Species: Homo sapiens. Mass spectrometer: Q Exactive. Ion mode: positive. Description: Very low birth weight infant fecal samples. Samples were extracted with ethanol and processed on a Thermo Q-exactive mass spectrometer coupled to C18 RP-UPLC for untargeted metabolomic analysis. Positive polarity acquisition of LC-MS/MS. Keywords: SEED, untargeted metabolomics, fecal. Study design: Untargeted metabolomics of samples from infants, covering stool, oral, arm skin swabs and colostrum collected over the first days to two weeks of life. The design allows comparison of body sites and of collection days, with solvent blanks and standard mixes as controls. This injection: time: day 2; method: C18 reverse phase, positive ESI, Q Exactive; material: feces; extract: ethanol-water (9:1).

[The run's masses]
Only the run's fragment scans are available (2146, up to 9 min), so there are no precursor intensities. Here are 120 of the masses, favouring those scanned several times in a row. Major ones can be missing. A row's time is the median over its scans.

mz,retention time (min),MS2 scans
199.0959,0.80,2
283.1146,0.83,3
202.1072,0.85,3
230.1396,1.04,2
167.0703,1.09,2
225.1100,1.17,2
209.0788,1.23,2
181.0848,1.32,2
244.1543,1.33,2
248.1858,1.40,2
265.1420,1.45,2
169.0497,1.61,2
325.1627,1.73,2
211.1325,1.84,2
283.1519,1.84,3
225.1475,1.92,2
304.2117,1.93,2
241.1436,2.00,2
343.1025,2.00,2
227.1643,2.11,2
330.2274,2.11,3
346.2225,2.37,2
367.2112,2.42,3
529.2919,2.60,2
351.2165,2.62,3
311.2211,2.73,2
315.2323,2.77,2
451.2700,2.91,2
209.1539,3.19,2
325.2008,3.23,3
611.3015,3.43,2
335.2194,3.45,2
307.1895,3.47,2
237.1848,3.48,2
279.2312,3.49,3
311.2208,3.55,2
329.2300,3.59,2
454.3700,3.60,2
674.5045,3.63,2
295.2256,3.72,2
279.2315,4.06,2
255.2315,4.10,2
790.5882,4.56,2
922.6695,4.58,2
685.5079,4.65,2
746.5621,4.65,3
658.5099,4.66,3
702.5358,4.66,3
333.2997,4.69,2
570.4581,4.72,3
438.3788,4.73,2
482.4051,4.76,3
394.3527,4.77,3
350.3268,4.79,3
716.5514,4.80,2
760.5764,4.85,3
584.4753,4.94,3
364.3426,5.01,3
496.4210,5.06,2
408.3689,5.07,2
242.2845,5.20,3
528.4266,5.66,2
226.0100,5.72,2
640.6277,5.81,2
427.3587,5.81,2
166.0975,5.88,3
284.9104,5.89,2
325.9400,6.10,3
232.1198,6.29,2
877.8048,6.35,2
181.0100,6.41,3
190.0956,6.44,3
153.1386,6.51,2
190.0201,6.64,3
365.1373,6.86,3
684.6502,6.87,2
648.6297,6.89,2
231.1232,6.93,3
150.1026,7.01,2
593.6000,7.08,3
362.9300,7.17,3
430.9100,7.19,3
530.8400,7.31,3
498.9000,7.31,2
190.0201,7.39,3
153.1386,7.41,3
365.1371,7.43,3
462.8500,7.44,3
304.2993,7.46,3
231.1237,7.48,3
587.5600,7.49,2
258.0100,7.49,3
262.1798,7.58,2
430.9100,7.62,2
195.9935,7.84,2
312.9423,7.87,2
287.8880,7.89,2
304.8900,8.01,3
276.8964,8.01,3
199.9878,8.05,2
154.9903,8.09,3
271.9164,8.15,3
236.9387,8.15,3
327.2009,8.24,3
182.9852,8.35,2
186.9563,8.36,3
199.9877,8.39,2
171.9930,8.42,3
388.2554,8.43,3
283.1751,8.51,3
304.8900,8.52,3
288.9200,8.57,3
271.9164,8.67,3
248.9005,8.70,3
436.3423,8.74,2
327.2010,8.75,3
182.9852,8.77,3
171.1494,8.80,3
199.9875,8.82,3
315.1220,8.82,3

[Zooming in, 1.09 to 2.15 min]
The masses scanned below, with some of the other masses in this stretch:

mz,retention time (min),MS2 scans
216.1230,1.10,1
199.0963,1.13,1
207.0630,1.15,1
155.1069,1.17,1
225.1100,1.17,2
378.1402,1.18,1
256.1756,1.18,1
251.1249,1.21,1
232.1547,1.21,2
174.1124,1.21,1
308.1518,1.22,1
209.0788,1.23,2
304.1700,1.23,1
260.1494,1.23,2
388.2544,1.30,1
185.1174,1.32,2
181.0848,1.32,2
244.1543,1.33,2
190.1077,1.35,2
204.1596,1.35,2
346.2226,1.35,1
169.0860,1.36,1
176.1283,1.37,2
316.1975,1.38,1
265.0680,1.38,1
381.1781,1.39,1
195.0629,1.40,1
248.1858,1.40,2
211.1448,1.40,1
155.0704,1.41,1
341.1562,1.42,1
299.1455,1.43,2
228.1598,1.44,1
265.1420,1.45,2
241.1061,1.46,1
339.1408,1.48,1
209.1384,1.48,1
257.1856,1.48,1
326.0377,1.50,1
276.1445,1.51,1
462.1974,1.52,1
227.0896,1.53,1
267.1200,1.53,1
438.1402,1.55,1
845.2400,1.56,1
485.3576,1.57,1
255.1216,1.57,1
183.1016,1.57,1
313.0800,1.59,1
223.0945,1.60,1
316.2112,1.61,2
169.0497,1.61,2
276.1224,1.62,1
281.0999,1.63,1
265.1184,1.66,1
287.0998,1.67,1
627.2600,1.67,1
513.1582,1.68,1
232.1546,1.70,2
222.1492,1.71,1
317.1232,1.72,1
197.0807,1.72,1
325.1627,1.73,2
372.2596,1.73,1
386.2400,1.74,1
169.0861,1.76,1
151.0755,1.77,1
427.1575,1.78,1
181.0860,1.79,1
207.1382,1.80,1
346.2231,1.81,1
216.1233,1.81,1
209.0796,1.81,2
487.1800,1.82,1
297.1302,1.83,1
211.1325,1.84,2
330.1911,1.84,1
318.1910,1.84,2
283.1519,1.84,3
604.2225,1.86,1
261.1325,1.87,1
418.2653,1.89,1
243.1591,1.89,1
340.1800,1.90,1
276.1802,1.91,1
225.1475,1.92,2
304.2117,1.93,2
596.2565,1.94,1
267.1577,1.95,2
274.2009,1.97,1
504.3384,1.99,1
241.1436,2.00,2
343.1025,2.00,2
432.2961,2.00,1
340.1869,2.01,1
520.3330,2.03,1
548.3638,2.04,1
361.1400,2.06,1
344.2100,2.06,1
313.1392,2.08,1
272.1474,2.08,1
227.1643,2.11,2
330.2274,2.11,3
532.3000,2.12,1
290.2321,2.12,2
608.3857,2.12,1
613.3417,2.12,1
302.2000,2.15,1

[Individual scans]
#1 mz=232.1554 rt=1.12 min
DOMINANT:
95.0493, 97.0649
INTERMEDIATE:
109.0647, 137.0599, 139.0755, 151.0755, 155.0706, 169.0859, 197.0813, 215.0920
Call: Likely formula C11H18O4 ([M+NH4]+, ion C11H22NO4+). Confidence 0.94.
Fragment ions: 169.0859 C9H13O3+; 155.0706 C8H11O3+; 151.0755 C9H11O2+; 139.0755 C8H11O2+; 137.0599 C8H9O2+; 109.0647 C7H9O+; 97.0649 C6H9O+; 95.0493 C6H7O+

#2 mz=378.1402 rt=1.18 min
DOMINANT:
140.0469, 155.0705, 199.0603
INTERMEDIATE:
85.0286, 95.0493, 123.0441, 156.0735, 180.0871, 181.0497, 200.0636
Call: [M+NH4]+ of C15H20O10: Glucosyringic acid, COc1cc(C(=O)O)cc(OC)c1OC1OC(CO)C(O)C(O)C1O, or an isomer much like it. Confidence 0.94.
Candidates for C15H20O10 [M+NH4]+, with the chance of each: Glucosyringic acid, COc1cc(C(=O)O)cc(OC)c1OC1OC(CO)C(O)C(O)C1O 0.40; Benzoic acid + 1O, 2MeO, O-Hex, COc1cc(C(=O)OC2OC(CO)C(O)C(O)C2O)cc(OC)c1O 0.12; something else 0.48
Fragment ions: 199.0603 C9H11O5+; 181.0497 C9H9O4+; 180.0871 C6H14NO5+; 155.0705 C8H11O3+; 140.0469 C7H8O3+•; 123.0441 C7H7O2+; 95.0493 C6H7O+; 85.0286 C4H5O2+

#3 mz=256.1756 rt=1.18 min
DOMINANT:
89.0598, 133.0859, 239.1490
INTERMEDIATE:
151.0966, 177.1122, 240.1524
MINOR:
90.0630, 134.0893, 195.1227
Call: C10H22O6, seen as [M+NH4]+; assigned to pentaethylene glycol, OCCOCCOCCOCCOCCO. Confidence 0.91. Class: Organooxygen compounds.
Candidates for C10H22O6 [M+NH4]+, with the chance of each: pentaethylene glycol, OCCOCCOCCOCCOCCO 0.91; something else 0.09
Fragment ions: 239.1490 C10H23O6+ loss of NH3; 177.1122 C8H17O4+ (*CCOCCOCCOCCO); 151.0966 C6H15O4+ (*OCCOCCOCCO); 133.0859 C6H13O3+ (*CCOCCOCCO); 89.0598 C4H9O2+ (*CCOCCO)

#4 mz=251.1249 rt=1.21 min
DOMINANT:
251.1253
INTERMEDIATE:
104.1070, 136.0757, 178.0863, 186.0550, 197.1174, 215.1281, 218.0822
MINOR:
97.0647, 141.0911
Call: Tentative composition C12H20NaO4+. Another ion of the same compound would help confirm this.

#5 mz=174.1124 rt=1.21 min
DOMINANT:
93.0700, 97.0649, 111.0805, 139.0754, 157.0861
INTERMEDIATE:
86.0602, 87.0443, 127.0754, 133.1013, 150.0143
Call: Likely formula C8H12O3 ([M+NH4]+, ion C8H16NO3+). Confidence 0.96.
Fragment ions: 157.0861 C8H13O3+ loss of NH3; 139.0754 C8H11O2+ loss of H2O + NH3; 127.0754 C7H11O2+ loss of CH5NO; 111.0805 C7H11O+ loss of CH5NO2; 97.0649 C6H9O+ loss of C2H7NO2; 93.0700 C7H9+; 87.0443 C4H7O2+ loss of C4H9NO

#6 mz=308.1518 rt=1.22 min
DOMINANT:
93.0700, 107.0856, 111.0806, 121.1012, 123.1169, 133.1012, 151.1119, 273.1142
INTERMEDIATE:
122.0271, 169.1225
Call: Mass differences fit H2O + NH3 to 273.1142. Ranked ion formulas (unconfirmed): C13H26NO5S+ 0.87. If right, neutral C13H25NO5S, [M+H]+. If C13H26NO5S+: assigned product ions: 273.1142 C13H21O4S+, 169.1225 C10H17O2+, 151.1119 C10H15O+, 133.1012 C10H13+, 123.1169 C9H15+, 122.0271 C3H8NO2S+, 121.1012 C9H13+, 111.0806 C7H11O+, 107.0856 C8H11+, 93.0700 C7H9+. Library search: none.

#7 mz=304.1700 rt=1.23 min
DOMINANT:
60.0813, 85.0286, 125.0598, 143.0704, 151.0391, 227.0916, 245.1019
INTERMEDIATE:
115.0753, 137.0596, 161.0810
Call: By mass alone: 85.0286 C4H5O2+, 60.0813 C3H10N+. Formula: undetermined. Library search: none.

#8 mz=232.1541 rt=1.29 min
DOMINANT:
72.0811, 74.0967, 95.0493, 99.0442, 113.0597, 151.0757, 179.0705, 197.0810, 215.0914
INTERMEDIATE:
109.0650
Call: The ion is C11H22NO4+. Confidence 0.97.
Fragment ions: 151.0757 C9H11O2+; 113.0597 C6H9O2+; 109.0650 C7H9O+; 99.0442 C5H7O2+; 95.0493 C6H7O+

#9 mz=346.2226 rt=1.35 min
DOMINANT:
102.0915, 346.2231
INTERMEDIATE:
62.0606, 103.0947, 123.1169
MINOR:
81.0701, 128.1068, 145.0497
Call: Likely formula C17H31NO6 ([M+H]+, ion C17H32NO6+). Confidence 0.99.
Candidates for C17H31NO6 [M+H]+, with the chance of each: CC1(C)CC(OC(=O)CCC(=O)OCCO)CC(C)(C)N1CCO (in silico) 0.16; CC1(C)CC(OCCOC(=O)CCC(=O)O)CC(C)(C)N1CCO (in silico) 0.05; something else 0.79
Fragment ions: 346.2231 precursor; 145.0497 C6H9O4+; 123.1169 C9H15+; 102.0915 C5H12NO+; 81.0701 C6H9+; 62.0606 C2H8NO+

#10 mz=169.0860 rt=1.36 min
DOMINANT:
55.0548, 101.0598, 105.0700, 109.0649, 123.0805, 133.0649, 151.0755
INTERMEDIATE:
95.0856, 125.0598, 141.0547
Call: Likely formula C9H12O3 ([M+H]+, ion C9H13O3+). Confidence 0.94.
Fragment ions: 151.0755 C9H11O2+ loss of H2O; 141.0547 C7H9O3+ loss of C2H4; 133.0649 C9H9O+ loss of 2 H2O; 125.0598 C7H9O2+ loss of C2H4O; 123.0805 C8H11O+ loss of CH2O2; 109.0649 C7H9O+ loss of C2H4O2; 105.0700 C8H9+ loss of CH2O2 + H2O; 101.0598 C5H9O2+ loss of C4H4O; 95.0856 C7H11+ loss of C2H2O3; 55.0548 C4H7+

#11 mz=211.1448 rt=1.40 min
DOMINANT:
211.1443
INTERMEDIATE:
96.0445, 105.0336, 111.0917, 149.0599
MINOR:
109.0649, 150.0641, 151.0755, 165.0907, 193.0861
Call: Tentative composition C11H19N2O2+. A better scan would help confirm this. Confidence 0.81.
Fragment ions: 211.1443 precursor; 165.0907 C10H13O2+ loss of CH6N2; 151.0755 C9H11O2+ loss of C2H8N2; 111.0917 C6H11N2+; 109.0649 C7H9O+; 105.0336 C7H5O+; 96.0445 C5H6NO+

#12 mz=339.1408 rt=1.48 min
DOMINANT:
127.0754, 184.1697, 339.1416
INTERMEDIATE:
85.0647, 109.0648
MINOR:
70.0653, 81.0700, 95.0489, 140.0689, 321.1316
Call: Likely formula C15H24O7 ([M+Na]+, ion C15H24NaO7+). A better scan would help confirm this. Confidence 0.72.
Fragment ions: 339.1416 precursor; 321.1316 C15H22NaO6+ loss of H2O; 127.0754 C7H11O2+; 109.0648 C7H9O+; 95.0489 C6H7O+; 85.0647 C5H9O+; 81.0700 C6H9+

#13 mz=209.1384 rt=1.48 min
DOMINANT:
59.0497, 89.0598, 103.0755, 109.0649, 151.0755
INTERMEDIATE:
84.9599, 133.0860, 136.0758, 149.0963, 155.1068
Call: Tentatively COCCOCCOCCOCCO or a related isomer (C9H20O5, [M+H]+). Confidence 0.52.
Candidates for C9H20O5 [M+H]+, with the chance of each: COCCOCCOCCOCCO 0.42; something else 0.58
Fragment ions: 155.1068 C9H15O2+ loss of 3 H2O; 133.0860 C6H13O3+ loss of C3H8O2; 109.0649 C7H9O+; 103.0755 C5H11O2+; 89.0598 C4H9O2+; 59.0497 C3H7O+

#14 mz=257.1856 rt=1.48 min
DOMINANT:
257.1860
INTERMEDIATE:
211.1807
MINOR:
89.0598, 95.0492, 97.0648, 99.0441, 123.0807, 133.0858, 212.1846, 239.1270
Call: Likely formula C13H24N2O3 ([M+H]+, ion C13H25N2O3+). Confidence 0.80.
Candidates for C13H24N2O3 [M+H]+, with the chance of each: 2-amino-6-(cyclohexanecarbonylamino)hexanoic acid, NC(CCCCNC(=O)C1CCCCC1)C(=O)O 0.11; CCCCCC=CCNC(CCC(N)=O)C(=O)O 0.03; something else 0.86
Fragment ions: 257.1860 precursor; 211.1807 C12H23N2O+ loss of CH2O2; 123.0807 C8H11O+; 99.0441 C5H7O2+; 97.0648 C6H9O+; 95.0492 C6H7O+

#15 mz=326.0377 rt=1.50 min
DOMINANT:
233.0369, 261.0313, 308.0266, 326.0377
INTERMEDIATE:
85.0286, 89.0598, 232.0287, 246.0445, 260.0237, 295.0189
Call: [M+H]+ of C11H11N5O3S2, probably Urothion, CSc1c(C(O)CO)sc2nc3nc(N)[nH]c(=O)c3nc12. Confidence 0.73.
Candidates for C11H11N5O3S2 [M+H]+, with the chance of each: Urothion, CSc1c(C(O)CO)sc2nc3nc(N)[nH]c(=O)c3nc12 0.73; something else 0.27
Fragment ions: 326.0377 precursor; 308.0266 C11H10N5O2S2+ loss of H2O; 295.0189 C10H9N5O2S2+•; 261.0313 C10H7N5O2S+•; 260.0237 C10H6N5O2S+; 246.0445 C10H8N5OS+ loss of CH4O2S; 232.0287 C9H6N5OS+ loss of C2H6O2S; 85.0286 C4H5O2+

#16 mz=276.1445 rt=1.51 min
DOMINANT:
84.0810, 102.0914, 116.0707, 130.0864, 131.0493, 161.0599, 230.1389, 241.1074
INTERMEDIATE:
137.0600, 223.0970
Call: Tentative composition C12H22NO6+. This spectrum alone may not be enough to confirm it. Confidence 0.69.
Fragment ions: 241.1074 C12H17O5+ loss of H2O + NH3; 230.1389 C11H20NO4+ loss of CH2O2; 223.0970 C12H15O4+ loss of 2 H2O + NH3; 161.0599 C10H9O2+; 137.0600 C8H9O2+; 131.0493 C9H7O+; 130.0864 C6H12NO2+; 116.0707 C5H10NO2+; 102.0914 C5H12NO+; 84.0810 C5H10N+

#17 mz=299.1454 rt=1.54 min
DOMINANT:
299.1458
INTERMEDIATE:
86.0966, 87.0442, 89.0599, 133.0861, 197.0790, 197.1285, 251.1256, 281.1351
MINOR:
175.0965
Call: Mass differences fit H2O to 281.1351. By mass alone: 89.0599 C4H9O2+, 87.0442 C4H7O2+, 86.0966 C5H12N+. Ranked ion formulas (unconfirmed): C10H23N2O8+ 0.21. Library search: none.

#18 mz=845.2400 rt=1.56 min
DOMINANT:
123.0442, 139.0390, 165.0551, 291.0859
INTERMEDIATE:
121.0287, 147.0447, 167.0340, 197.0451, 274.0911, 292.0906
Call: By mass alone: 123.0442 C7H7O2+. Formula: undetermined. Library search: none.

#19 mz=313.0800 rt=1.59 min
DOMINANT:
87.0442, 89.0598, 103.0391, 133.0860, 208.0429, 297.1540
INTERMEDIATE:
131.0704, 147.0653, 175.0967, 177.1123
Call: By mass alone: 103.0391 C4H7O3+, 89.0598 C4H9O2+, 87.0442 C4H7O2+. Formula: undetermined. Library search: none.

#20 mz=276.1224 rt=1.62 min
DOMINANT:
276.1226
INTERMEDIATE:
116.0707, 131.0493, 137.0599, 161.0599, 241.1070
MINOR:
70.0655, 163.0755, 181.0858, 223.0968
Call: Likely formula C15H17NO4 ([M+H]+, ion C15H18NO4+). Confidence 0.83.
Candidates for C15H17NO4 [M+H]+, with the chance of each: COc1cc(C=CC=[N+]2CCCC2C(=O)[O-])ccc1O 0.51; something else 0.49
Fragment ions: 276.1226 precursor; 223.0968 C12H15O4+ loss of C3H3N; 181.0858 C10H13O3+ loss of C5H5NO; 163.0755 C10H11O2+; 161.0599 C10H9O2+; 137.0599 C8H9O2+; 131.0493 C9H7O+; 116.0707 C5H10NO2+; 70.0655 C4H8N+

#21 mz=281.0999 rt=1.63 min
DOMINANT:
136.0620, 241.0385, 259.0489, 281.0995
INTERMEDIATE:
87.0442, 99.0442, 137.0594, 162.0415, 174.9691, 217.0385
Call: The ion is C12H18NaO6+. Another ion of the same compound would help confirm this.

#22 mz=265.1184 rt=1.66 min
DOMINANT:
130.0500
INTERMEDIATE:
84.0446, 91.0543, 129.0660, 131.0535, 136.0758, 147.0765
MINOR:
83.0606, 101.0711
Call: Level 2: Phenylacetylglutamine | C13H16N2O4 | [M+H]+ | NC(=O)CCC(NC(=O)Cc1ccccc1)C(=O)O.
Fragment ions: 147.0765 C5H11N2O3+ (*NC(CCC(N)=O)C(=O)O); 136.0758 C8H10NO+ (*NC(=O)Cc1ccccc1); 130.0500 C5H8NO3+ (*C(CCC(N)=O)C(=O)O); 129.0660 C5H9N2O2+; 101.0711 C4H9N2O+; 91.0543 C7H7+ benzyl/tropylium; 84.0446 C4H6NO+; 83.0606 C4H7N2+

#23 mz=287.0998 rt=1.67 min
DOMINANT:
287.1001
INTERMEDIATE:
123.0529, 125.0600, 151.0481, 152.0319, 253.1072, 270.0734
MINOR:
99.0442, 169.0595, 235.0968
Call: Appears at about the same time as scan 22, and together they fit one molecule, C13H16N2O4, as [M+H]+ there and [M+Na]+ here. [M+Na]+ of C13H16N2O4, probably Phenylacetylglutamine, NC(=O)CCC(NC(=O)Cc1ccccc1)C(=O)O. Confidence 0.78. Class: Carboxylic acids and derivatives.
Candidates for C13H16N2O4 [M+Na]+, with the chance of each: Phenylacetylglutamine, NC(=O)CCC(NC(=O)Cc1ccccc1)C(=O)O 0.78; something else 0.22
Fragment ions: 287.1001 precursor; 270.0734 C13H13NNaO4+ loss of NH3; 235.0968 C13H15O4+ loss of HN2Na; 152.0319 C5H7NNaO3+; 151.0481 C5H8N2NaO2+; 125.0600 C7H9O2+; 123.0529 C4H8N2NaO+; 99.0442 C5H7O2+

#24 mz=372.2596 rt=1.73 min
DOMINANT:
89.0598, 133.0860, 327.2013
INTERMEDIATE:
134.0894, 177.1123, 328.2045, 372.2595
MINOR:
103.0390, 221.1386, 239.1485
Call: Likely formula C16H34O8 ([M+NH4]+, ion C16H38NO8+). Confidence 0.94.
Candidates for C16H34O8 [M+NH4]+, with the chance of each: CCOCCOCCOCCOCCOCCOCCOCCO 0.20; something else 0.80
Fragment ions: 372.2595 precursor; 327.2013 C14H31O8+ loss of C2H7N; 239.1485 C10H23O6+; 177.1123 C8H17O4+; 133.0860 C6H13O3+; 103.0390 C4H7O3+; 89.0598 C4H9O2+

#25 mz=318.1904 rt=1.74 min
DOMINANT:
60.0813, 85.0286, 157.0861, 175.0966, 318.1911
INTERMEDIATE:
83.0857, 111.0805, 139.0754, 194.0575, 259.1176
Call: CAR 8:1;O2, C15H27NO6, [M+H]+; acylcarnitine by its class-specific fragments. The places of the oxygens and of any double bond are not determined.
Fragment ions: 318.1911 precursor; 259.1176 C12H19O6+ loss of C3H9N; 175.0966 C8H15O4+; 157.0861 C8H13O3+; 139.0754 C8H11O2+; 111.0805 C7H11O+; 85.0286 C4H5O2+; 83.0857 C6H11+; 60.0813 C3H10N+

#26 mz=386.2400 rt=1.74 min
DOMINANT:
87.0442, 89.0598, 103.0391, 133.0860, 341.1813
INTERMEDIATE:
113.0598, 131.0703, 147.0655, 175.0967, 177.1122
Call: Likely formula C16H32O9 ([M+NH4]+, ion C16H36NO9+). Confidence 0.96.
Candidates for C16H32O9 [M+NH4]+, with the chance of each: CCOC(=O)COCCOCCOCCOCCOCCOCCO 0.11; OCCOCCOCCOC=COCCOCCOCCOCCO (in silico) 0.03; something else 0.86
Fragment ions: 341.1813 C14H29O9+ loss of C2H7N; 177.1122 C8H17O4+; 175.0967 C8H15O4+; 147.0655 C6H11O4+; 133.0860 C6H13O3+; 131.0703 C6H11O3+; 113.0598 C6H9O2+; 103.0391 C4H7O3+; 89.0598 C4H9O2+; 87.0442 C4H7O2+

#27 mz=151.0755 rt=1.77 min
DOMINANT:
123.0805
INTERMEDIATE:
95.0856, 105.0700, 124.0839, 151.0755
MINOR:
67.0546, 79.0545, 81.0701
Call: The ion is C9H11O2+. Confidence 1.00.
Fragment ions: 151.0755 precursor; 123.0805 C8H11O+ loss of CO; 105.0700 C8H9+ loss of CH2O2; 95.0856 C7H11+ loss of C2O2

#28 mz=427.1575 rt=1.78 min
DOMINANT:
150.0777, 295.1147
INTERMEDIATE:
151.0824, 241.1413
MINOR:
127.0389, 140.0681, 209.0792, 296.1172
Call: Likely formula C16H22N6O8 ([M+H]+, ion C16H23N6O8+). Confidence 0.82. Class: Purine nucleosides.
Candidates for C16H22N6O8 [M+H]+, with the chance of each: CC(O)C(NC(=O)N(C)c1ncnc2c1ncn2C1OC(CO)C(O)C1O)C(=O)O 0.51; CN(C(=O)NC1OCC(O)C1O)c1ncnc2c1ncn2C1OC(CO)C(O)C1O 0.03; something else 0.46
Fragment ions: 295.1147 C11H15N6O4+; 241.1413 C9H17N6O2+; 150.0777 C6H8N5+

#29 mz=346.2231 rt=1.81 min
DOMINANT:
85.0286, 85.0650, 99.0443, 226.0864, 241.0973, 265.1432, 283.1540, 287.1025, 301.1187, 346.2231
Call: Level 3: CAR 10:1;O2 | C17H31NO6 | [M+H]+.
Fragment ions: 346.2231 precursor; 283.1540 C15H23O5+; 265.1432 C15H21O4+; 99.0443 C5H7O2+; 85.0650 C5H9O+; 85.0286 C4H5O2+

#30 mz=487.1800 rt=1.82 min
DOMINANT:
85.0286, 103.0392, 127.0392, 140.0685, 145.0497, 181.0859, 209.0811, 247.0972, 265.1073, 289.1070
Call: The ion is C22H31O12+. Confidence 0.98.
Fragment ions: 289.1070 C16H17O5+; 265.1073 C14H17O5+; 247.0972 C14H15O4+; 209.0811 C11H13O4+; 181.0859 C10H13O3+; 145.0497 C6H9O4+; 127.0392 C6H7O3+; 103.0392 C4H7O3+; 85.0286 C4H5O2+

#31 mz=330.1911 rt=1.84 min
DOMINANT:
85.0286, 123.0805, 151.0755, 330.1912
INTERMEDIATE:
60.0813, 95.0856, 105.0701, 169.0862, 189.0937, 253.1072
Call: acylcarnitine; CAR 9:2;O2; C16H27NO6; [M+H]+. The places of the oxygens and of any double bond are not determined.
Fragment ions: 330.1912 precursor; 253.1072 C13H17O5+; 169.0862 C9H13O3+; 151.0755 C9H11O2+; 123.0805 C8H11O+; 105.0701 C8H9+; 95.0856 C7H11+; 85.0286 C4H5O2+; 60.0813 C3H10N+

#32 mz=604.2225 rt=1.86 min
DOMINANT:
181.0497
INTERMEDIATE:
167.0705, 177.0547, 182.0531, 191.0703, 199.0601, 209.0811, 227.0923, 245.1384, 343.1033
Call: Likely formula C26H34O15 ([M+NH4]+, ion C26H38NO15+). Confidence 0.99.
Candidates for C26H34O15 [M+NH4]+, with the chance of each: COc1cc(C(=O)OCC2OC(OC(CO)C(O)c3cc(OC)c(O)c(OC)c3)C(O)C(O)C2O)cc(OC)c1O 0.45; COc1cc(C(=O)OCC2OC(Oc3c(OC)cc(C(O)C(O)CO)cc3OC)C(O)C(O)C2O)cc(OC)c1O (in silico) 0.10; something else 0.45
Fragment ions: 343.1033 C15H19O9+; 245.1384 C12H21O5+; 227.0923 C11H15O5+; 209.0811 C11H13O4+; 199.0601 C9H11O5+; 191.0703 C11H11O3+; 181.0497 C9H9O4+; 177.0547 C10H9O3+; 167.0705 C9H11O3+

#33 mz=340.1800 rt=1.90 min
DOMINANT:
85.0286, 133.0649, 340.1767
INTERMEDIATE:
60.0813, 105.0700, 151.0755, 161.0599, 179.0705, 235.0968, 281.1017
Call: By mass alone: 105.0700 C8H9+, 85.0286 C4H5O2+, 60.0813 C3H10N+. Formula: undetermined. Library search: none.

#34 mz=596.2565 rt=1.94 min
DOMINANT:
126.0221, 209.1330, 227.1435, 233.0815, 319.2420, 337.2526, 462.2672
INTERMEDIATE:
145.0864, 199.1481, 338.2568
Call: Tentatively 3-Sulfocholyltaurine, CC(CCC(=O)NCCS(=O)(=O)O)C1CCC2C3C(O)CC4CC(OS(=O)(=O)O)CCC4(C)C3CC(O)C12C or a related isomer (C26H45NO10S2, [M+H]+). Confidence 0.52.
Candidates for C26H45NO10S2 [M+H]+, with the chance of each: 3-Sulfocholyltaurine, CC(CCC(=O)NCCS(=O)(=O)O)C1CCC2C3C(O)CC4CC(OS(=O)(=O)O)CCC4(C)C3CC(O)C12C 0.22; CC(CCC(=O)NCCS(=O)(=O)O)C1CCC2C3C(OS(=O)(=O)O)CC4CC(O)CCC4(C)C3CC(O)C12C 0.08; CC(CCC(=O)NCCS(=O)(=O)O)C1CCC2C3C(OS(=O)(=O)O)C(O)C4CC(O)CCC4(C)C3CCC12C 0.03; something else 0.67
Fragment ions: 337.2526 C24H33O+; 319.2420 C24H31+; 233.0815 C13H13O4+; 227.1435 C16H19O+; 209.1330 C16H17+; 199.1481 C15H19+; 145.0864 C7H13O3+; 126.0221 C2H8NO3S+

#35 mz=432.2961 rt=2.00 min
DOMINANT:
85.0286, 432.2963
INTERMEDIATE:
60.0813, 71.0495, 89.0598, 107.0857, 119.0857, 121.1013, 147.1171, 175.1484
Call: Tentative composition C22H42NO7+. Confidence 0.53.
Fragment ions: 432.2963 precursor; 175.1484 C13H19+; 147.1171 C11H15+; 121.1013 C9H13+; 119.0857 C9H11+; 107.0857 C8H11+; 89.0598 C4H9O2+; 85.0286 C4H5O2+; 71.0495 C4H7O+; 60.0813 C3H10N+

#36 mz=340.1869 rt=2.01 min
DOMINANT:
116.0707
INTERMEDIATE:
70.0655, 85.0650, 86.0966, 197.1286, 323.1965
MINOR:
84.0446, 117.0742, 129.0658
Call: Tentatively CCC(C)C(NC(=O)C1CCC(=O)N1)C(=O)N1CCCC1C(=O)O or a related isomer (C16H25N3O5, [M+H]+). Confidence 0.59.
Fragment ions: 197.1286 C10H17N2O2+; 129.0658 C5H9N2O2+; 116.0707 C5H10NO2+; 86.0966 C5H12N+; 85.0650 C5H9O+; 70.0655 C4H8N+

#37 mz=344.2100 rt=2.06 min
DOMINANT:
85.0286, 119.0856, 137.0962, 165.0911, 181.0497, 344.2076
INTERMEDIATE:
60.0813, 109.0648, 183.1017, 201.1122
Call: By mass alone: 119.0856 C9H11+, 85.0286 C4H5O2+, 60.0813 C3H10N+. Formula: undetermined. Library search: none.

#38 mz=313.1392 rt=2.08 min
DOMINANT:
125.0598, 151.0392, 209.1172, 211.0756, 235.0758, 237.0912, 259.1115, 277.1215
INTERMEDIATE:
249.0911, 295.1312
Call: Formula: undetermined. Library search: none.

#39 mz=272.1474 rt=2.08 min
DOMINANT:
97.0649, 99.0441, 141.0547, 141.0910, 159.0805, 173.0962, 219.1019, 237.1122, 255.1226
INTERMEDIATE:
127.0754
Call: Likely formula C13H18O5 ([M+NH4]+, ion C13H22NO5+). Confidence 0.78.
Fragment ions: 255.1226 C13H19O5+ loss of NH3; 237.1122 C13H17O4+ loss of H2O + NH3; 219.1019 C13H15O3+ loss of 2 H2O + NH3; 173.0962 C12H13O+; 159.0805 C11H11O+; 141.0910 C8H13O2+; 141.0547 C7H9O3+; 127.0754 C7H11O2+; 99.0441 C5H7O2+; 97.0649 C6H9O+

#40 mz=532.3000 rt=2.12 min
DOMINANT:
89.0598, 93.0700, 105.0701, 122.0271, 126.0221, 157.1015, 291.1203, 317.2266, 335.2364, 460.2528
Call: By mass alone: 157.1015 C12H13+, 105.0701 C8H9+, 93.0700 C7H9+, 89.0598 C4H9O2+. Formula: undetermined. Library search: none.

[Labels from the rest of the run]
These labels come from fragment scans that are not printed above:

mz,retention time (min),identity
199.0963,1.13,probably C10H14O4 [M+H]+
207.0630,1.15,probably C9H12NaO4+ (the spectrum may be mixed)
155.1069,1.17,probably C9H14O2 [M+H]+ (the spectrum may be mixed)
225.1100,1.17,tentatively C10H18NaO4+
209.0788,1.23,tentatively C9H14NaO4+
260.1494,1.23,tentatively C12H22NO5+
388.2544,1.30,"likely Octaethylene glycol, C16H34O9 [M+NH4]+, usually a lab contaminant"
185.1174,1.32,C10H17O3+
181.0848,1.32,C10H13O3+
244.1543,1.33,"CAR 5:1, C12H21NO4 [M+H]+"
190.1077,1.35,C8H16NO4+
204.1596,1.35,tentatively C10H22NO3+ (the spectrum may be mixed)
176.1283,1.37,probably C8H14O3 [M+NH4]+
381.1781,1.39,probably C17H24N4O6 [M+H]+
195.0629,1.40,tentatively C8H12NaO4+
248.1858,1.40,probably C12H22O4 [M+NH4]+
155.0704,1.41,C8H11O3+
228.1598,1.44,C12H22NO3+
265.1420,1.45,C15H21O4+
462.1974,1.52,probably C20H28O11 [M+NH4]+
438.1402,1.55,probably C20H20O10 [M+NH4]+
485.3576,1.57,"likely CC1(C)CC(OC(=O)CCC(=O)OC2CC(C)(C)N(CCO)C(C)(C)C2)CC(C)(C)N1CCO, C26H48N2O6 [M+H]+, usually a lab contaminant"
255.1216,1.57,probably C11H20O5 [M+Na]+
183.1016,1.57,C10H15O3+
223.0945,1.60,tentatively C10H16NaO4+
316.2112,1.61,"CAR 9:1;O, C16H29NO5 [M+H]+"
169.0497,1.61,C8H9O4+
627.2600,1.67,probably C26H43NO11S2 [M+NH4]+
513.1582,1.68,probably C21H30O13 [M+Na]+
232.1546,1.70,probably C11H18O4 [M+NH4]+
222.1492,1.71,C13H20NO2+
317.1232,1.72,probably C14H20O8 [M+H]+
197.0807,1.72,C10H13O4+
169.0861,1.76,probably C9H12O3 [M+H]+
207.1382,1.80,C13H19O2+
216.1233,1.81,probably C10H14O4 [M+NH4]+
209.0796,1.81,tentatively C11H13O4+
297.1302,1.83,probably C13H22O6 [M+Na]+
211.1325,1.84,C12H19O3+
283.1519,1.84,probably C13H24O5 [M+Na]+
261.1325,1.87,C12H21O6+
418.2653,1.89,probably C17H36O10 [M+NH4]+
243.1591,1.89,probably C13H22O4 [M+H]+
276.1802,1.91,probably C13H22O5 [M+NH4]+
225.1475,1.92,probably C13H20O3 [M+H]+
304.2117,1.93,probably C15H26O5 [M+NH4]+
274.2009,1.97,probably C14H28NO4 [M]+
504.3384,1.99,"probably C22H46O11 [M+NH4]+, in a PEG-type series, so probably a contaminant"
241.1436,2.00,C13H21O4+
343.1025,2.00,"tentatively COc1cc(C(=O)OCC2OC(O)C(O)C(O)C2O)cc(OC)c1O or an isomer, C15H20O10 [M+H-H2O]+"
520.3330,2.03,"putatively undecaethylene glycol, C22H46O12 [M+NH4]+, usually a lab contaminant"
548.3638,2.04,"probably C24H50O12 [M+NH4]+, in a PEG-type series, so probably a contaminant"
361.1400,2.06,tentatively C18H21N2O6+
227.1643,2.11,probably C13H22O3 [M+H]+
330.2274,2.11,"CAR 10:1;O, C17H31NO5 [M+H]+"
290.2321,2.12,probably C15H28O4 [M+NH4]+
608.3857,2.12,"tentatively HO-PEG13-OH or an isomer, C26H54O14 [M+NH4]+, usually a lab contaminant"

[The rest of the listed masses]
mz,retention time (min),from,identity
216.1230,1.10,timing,probably [M+NH4]+ of the molecule that gives 199.0963 (C10H14O4)
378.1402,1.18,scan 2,"Glucosyringic acid or an isomer, C15H20O10 [M+NH4]+"
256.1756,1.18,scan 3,"pentaethylene glycol, C10H22O6 [M+NH4]+, usually a lab contaminant"
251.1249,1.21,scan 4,tentatively C12H20NaO4+
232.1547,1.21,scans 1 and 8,probably C11H18O4 [M+NH4]+
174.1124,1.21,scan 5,probably C8H12O3 [M+NH4]+
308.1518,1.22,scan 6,unlabelled
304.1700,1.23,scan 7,unlabelled
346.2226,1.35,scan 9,probably C17H31NO6 [M+H]+
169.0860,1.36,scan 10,probably C9H12O3 [M+H]+
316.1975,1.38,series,"likely an ethoxylated polymer, one of a series 44.026 Da apart in neutral mass"
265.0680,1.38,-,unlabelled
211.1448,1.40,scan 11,tentatively C11H19N2O2+
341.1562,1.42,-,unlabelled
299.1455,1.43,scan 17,unlabelled
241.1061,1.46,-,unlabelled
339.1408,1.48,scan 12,probably C15H24O7 [M+Na]+
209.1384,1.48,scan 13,"tentatively COCCOCCOCCOCCO or an isomer, C9H20O5 [M+H]+, usually a lab contaminant"
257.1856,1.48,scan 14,probably C13H24N2O3 [M+H]+
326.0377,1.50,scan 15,"likely Urothion, C11H11N5O3S2 [M+H]+"
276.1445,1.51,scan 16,tentatively C12H22NO6+
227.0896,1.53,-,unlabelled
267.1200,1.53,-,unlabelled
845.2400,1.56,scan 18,unlabelled
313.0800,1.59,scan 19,unlabelled
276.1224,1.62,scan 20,probably C15H17NO4 [M+H]+
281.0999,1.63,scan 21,probably C12H18NaO6+
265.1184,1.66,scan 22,"putatively Phenylacetylglutamine, C13H16N2O4 [M+H]+"
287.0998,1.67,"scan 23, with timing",probably [M+Na]+ of the molecule that gives 265.1184 (putatively Phenylacetylglutamine)
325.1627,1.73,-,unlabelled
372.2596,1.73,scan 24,"probably C16H34O8 [M+NH4]+, in a PEG-type series, so probably a contaminant"
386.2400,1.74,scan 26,probably C16H32O9 [M+NH4]+
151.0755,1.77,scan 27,C9H11O2+
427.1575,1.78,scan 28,probably C16H22N6O8 [M+H]+
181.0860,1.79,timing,probably [M+H-H2O]+ of the molecule that gives 216.1233 (C10H14O4)
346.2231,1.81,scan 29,"CAR 10:1;O2, C17H31NO6 [M+H]+"
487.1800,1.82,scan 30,C22H31O12+
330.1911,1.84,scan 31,"CAR 9:2;O2, C16H27NO6 [M+H]+"
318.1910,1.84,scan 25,"CAR 8:1;O2, C15H27NO6 [M+H]+"
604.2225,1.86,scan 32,probably C26H34O15 [M+NH4]+
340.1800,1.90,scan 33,unlabelled
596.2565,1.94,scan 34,"tentatively 3-Sulfocholyltaurine or an isomer, C26H45NO10S2 [M+H]+"
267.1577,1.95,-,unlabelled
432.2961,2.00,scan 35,tentatively C22H42NO7+
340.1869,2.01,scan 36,"tentatively CCC(C)C(NC(=O)C1CCC(=O)N1)C(=O)N1CCCC1C(=O)O or an isomer, C16H25N3O5 [M+H]+"
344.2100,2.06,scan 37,unlabelled
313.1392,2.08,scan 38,unlabelled
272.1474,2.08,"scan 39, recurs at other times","probably C13H18O5 [M+NH4]+ (perhaps background, or a peak's tail)"
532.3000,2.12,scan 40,unlabelled
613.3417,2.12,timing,"probably [M+Na]+ of the molecule that gives 608.3857 (tentatively HO-PEG13-OH or an isomer), usually a lab contaminant"
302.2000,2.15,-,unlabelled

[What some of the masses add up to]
- At 1.13 min, 2 masses probably come from one molecule, C10H14O4: 199.0963 [M+H]+ and 216.1230 [M+NH4]+.
- At 1.66 min, 2 masses probably come from one molecule, putatively Phenylacetylglutamine (C13H16N2O4): 265.1184 [M+H]+ and 287.0998 [M+Na]+.
- At 1.81 min, 2 masses probably come from one molecule, C10H14O4: 216.1233 [M+NH4]+ and 181.0860 [M+H-H2O]+.
- At 2.12 min, 2 masses probably come from one molecule, tentatively HO-PEG13-OH or an isomer (C26H54O14), usually a lab contaminant: 608.3857 [M+NH4]+ and 613.3417 [M+Na]+.